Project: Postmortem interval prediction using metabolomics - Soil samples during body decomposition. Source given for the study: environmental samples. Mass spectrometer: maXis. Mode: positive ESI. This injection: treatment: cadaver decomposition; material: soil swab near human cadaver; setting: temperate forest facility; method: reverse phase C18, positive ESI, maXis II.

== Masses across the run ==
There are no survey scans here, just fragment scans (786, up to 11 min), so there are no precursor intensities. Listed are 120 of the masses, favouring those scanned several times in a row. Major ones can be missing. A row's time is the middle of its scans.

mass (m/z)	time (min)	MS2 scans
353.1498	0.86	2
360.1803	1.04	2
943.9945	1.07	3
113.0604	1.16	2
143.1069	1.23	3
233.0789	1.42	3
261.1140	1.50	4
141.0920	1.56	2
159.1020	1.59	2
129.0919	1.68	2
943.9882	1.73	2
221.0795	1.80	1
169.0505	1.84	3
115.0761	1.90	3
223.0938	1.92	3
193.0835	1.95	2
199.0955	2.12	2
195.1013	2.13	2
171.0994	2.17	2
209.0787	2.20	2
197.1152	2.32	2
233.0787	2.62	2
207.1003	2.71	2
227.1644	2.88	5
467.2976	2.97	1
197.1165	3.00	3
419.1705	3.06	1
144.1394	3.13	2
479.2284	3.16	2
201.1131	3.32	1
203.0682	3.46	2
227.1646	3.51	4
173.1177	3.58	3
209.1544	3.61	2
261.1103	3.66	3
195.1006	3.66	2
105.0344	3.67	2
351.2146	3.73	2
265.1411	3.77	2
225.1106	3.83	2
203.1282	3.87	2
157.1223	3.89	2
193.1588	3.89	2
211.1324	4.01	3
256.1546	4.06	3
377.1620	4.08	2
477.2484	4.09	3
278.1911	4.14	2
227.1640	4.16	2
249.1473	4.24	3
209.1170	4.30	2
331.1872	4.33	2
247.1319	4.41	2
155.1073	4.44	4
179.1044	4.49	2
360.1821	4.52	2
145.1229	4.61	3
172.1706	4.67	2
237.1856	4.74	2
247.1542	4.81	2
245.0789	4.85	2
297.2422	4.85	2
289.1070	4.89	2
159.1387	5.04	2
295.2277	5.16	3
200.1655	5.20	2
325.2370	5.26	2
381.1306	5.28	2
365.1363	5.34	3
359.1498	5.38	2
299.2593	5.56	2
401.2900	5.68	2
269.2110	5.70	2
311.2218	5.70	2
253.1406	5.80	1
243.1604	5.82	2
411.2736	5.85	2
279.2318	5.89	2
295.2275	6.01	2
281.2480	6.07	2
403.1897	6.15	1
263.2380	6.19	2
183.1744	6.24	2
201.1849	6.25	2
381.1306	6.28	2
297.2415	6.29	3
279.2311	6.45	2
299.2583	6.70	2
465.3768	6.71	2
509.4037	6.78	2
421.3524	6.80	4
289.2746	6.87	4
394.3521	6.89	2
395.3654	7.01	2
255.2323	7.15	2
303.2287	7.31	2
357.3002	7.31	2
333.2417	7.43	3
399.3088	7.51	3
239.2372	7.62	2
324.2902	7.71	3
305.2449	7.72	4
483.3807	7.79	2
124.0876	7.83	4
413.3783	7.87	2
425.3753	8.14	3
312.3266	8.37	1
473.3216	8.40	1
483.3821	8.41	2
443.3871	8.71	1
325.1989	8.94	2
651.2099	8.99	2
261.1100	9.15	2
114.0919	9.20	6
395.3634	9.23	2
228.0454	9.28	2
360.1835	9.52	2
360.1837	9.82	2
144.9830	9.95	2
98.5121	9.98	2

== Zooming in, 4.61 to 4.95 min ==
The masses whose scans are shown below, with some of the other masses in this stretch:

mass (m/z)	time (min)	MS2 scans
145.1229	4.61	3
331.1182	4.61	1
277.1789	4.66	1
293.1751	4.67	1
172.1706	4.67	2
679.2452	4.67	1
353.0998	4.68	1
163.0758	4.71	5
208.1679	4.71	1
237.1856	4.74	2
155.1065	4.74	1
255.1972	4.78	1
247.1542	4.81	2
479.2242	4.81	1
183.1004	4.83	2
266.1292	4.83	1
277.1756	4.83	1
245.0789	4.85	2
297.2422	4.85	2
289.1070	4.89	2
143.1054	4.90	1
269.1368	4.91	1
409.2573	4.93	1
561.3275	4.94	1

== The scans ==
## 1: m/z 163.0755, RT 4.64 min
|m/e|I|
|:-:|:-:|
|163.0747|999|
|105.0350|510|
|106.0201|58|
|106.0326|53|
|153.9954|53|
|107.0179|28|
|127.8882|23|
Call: Tentative composition C10H11O2+.
Peak formulas, by exact mass: 163.0747: precursor; 105.0350: C7H5O+ (C3H6O lost)
Possible structures for C10H10O2 [M+H]+ (probability): Allyl benzoate, C=CCOC(=O)c1ccccc1 (35%); Benzoylacetone, CC(=O)CC(=O)c1ccccc1 (6%); 1-(7-methoxycyclohepta-1,3,4,6-tetraen-1-yl)ethanone, COC1=CC=C=CC=C1C(C)=O (3%); other (56%)

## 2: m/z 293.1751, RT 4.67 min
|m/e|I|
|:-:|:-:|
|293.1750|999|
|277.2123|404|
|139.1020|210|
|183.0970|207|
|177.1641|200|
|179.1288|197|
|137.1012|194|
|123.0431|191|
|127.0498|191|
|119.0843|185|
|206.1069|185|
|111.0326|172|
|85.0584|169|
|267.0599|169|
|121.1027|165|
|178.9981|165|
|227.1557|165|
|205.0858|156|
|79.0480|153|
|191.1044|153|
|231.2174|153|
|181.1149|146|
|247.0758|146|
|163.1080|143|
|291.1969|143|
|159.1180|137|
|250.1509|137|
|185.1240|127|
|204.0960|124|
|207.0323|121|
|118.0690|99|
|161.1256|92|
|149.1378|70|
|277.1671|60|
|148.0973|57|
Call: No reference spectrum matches. No formula scored well. Fragments with one fitting formula: 149.1378 C5H17N4O+, 121.1027 C9H13+.

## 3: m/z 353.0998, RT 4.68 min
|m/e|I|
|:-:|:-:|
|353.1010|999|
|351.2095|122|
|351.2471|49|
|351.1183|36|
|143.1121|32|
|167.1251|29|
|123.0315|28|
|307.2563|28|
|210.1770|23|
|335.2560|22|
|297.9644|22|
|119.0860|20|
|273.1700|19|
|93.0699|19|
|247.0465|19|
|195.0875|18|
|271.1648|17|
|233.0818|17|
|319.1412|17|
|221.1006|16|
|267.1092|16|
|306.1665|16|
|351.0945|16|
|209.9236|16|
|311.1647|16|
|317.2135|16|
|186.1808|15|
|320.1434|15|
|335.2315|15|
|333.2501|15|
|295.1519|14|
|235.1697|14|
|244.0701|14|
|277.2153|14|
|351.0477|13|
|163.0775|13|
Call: Composition C18H18NaO6+; not identified further. Another ion of the same compound would help confirm this.

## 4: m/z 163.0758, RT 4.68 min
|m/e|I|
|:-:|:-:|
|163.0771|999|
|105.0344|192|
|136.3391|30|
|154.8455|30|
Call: Composition C10H11O2+; not identified further. This scan alone may not settle the call.
Peak formulas, by exact mass: 163.0771: precursor; 105.0344: C7H5O+ (C3H6O lost)
Possible structures (probability): Allyl benzoate, C=CCOC(=O)c1ccccc1 as [M+H]+ (16%); Benzoylacetone, CC(=O)CC(=O)c1ccccc1 as [M+H]+ (14%); 3-hydroxypropyl benzoate, O=C(OCCCO)c1ccccc1 as [M+H-H2O]+ (4%); other (66%)

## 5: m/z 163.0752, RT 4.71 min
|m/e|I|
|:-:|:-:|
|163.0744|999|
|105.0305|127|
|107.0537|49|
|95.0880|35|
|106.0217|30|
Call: Tentative composition C10H11O2+.

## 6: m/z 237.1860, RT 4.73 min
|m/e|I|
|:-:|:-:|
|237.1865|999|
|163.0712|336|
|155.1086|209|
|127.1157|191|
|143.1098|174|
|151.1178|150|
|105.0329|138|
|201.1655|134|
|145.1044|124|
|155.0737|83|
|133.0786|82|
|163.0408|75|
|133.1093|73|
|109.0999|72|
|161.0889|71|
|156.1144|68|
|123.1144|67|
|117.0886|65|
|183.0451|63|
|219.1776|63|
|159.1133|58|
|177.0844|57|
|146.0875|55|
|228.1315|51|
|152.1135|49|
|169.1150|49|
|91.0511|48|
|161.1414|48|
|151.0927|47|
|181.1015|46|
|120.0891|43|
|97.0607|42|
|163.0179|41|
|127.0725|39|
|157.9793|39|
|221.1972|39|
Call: Tentative composition C15H25O2+. The call may need more than this one scan.

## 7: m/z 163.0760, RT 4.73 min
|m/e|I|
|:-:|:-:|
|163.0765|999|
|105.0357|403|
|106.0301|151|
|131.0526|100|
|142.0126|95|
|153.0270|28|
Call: Composition C10H11O2+; not identified further. This scan alone may not settle the call.

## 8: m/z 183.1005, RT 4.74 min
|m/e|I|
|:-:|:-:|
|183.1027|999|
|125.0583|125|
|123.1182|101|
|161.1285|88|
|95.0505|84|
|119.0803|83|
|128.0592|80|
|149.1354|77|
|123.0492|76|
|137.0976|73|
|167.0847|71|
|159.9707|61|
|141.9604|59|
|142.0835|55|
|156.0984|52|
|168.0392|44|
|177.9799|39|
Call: Likely formula C10H14O3 ([M+H]+, ion C10H15O3+).

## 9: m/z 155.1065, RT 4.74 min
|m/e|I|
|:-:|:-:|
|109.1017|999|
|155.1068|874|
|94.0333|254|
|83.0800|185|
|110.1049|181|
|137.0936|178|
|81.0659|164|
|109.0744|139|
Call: Likely formula C9H14O2 ([M+H]+, ion C9H15O2+).

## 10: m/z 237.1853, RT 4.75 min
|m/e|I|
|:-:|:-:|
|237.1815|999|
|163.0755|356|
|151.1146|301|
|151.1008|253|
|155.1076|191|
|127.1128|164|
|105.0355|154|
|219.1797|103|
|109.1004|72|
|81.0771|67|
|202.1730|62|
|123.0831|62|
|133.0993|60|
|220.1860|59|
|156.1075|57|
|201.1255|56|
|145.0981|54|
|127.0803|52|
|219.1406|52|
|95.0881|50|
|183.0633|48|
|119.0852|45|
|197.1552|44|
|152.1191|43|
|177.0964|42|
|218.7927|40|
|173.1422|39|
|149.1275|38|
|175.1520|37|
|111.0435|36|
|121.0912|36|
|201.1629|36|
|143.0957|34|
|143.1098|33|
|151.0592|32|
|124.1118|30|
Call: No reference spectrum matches. No formula scored well. Precursor loses 2 H2O to 201.1629.

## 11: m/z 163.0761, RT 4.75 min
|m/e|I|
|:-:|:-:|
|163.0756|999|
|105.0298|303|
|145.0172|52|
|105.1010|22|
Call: Tentative composition C10H11O2+. This scan alone may not settle the call.

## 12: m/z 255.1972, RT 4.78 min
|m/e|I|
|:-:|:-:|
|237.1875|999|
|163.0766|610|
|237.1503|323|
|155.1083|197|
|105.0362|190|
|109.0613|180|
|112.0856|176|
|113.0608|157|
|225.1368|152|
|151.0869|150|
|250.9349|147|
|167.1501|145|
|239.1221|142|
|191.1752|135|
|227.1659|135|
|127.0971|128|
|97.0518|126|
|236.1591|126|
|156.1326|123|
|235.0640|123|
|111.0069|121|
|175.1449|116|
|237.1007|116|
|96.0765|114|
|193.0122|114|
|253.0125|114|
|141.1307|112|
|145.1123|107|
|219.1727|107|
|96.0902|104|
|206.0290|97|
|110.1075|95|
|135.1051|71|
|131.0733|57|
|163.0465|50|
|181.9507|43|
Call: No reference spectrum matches. No formula scored well. Precursor loses H2O to 237.1875, C2H4 to 227.1659. Fragments with one fitting formula: 155.1083 C9H15O2+.

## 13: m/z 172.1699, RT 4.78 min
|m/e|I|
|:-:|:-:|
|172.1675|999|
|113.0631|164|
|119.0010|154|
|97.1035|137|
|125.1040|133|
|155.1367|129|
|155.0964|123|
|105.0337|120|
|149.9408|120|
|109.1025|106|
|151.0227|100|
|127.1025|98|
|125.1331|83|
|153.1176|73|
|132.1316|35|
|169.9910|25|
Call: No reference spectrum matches. No formula scored well. Fragments with one fitting formula: 125.1331 C9H17+.

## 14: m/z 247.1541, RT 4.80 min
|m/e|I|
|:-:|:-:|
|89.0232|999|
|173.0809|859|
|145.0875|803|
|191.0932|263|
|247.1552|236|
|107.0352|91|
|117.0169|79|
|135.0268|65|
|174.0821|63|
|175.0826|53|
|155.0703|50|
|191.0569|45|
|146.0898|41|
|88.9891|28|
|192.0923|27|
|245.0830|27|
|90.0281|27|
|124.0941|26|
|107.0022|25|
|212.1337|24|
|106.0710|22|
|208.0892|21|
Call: [M+H]+ of C12H22O5, probably dibutyl (s)-malate, CCCCOC(=O)CC(O)C(=O)OCCCC.
Peak formulas, by exact mass: 247.1552: precursor; 191.0932: C8H15O5+ (C4H8 lost); 173.0809: C8H13O4+ (C4H10O lost); 145.0875: C7H13O3+ (C5H10O2 lost); 117.0169: C4H5O4+ (C8H18O lost); 107.0352: C3H7O4+ (C9H16O lost); 89.0232: C3H5O3+ (C9H18O2 lost)
Possible structures for C12H22O5 [M+H]+ (probability): dibutyl (s)-malate, CCCCOC(=O)CC(O)C(=O)OCCCC (73%); other (27%)

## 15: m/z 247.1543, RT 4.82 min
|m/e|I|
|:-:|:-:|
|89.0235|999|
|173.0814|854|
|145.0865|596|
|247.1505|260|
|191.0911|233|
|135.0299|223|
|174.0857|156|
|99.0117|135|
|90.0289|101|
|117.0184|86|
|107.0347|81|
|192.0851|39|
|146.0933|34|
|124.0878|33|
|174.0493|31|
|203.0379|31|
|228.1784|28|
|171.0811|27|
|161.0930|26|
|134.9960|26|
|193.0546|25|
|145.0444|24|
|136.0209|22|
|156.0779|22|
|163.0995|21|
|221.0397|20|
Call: [M+H]+ of C12H22O5, probably dibutyl (s)-malate, CCCCOC(=O)CC(O)C(=O)OCCCC.
Peak formulas, by exact mass: 191.0911: C8H15O5+ (C4H8 lost); 173.0814: C8H13O4+ (C4H10O lost); 145.0865: C7H13O3+ (C5H10O2 lost); 135.0299: C4H7O5+ (C8H16 lost); 117.0184: C4H5O4+ (C8H18O lost); 107.0347: C3H7O4+ (C9H16O lost); 89.0235: C3H5O3+ (C9H18O2 lost)
Possible structures for C12H22O5 [M+H]+ (probability): dibutyl (s)-malate, CCCCOC(=O)CC(O)C(=O)OCCCC (73%); other (27%)

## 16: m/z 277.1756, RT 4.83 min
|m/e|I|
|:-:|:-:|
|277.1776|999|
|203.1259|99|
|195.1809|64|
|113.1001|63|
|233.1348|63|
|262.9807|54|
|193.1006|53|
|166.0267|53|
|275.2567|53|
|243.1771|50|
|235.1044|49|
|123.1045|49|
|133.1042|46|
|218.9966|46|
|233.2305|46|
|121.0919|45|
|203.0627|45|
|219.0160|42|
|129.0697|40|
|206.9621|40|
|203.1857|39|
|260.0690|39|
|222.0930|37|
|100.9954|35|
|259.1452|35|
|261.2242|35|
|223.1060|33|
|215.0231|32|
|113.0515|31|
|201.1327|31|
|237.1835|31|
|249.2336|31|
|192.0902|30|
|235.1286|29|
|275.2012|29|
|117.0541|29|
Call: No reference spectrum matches. No formula scored well. Precursor loses C3H6 to 235.1286. Fragments with one fitting formula: 117.0541 C5H9O3+.

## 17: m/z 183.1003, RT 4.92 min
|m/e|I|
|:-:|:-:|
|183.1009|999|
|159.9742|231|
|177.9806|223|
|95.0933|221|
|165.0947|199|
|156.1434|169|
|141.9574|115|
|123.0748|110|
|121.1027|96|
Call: Tentative composition C10H15O3+. This scan alone may not settle the call.

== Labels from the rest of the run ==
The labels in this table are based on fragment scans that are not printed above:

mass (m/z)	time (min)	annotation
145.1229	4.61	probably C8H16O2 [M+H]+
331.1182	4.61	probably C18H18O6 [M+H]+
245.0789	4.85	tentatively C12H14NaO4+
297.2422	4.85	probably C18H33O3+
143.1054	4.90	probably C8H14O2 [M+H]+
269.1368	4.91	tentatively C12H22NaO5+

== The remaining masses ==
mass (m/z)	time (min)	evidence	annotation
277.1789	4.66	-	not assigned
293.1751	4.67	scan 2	not assigned
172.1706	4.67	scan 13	not assigned
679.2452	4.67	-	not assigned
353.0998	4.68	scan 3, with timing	probably [M+Na]+ of the molecule that gives 331.1182 (C18H18O6)
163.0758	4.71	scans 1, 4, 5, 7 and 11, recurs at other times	tentatively C10H11O2+ (perhaps background, or a peak's tail)
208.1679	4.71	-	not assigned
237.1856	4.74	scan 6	tentatively C15H25O2+
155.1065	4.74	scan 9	probably C9H14O2 [M+H]+
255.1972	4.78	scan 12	not assigned
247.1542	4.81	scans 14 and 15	likely dibutyl (s)-malate, C12H22O5 [M+H]+, usually a lab contaminant
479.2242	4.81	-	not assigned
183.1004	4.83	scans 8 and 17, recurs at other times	probably C10H14O3 [M+H]+ (perhaps background, or a peak's tail)
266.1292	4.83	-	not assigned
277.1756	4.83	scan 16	not assigned
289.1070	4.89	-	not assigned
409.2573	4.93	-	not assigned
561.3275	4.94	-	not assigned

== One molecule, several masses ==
- At 4.61 min, 2 masses probably come from one molecule, C18H18O6: 331.1182 [M+H]+ and 353.0998 [M+Na]+.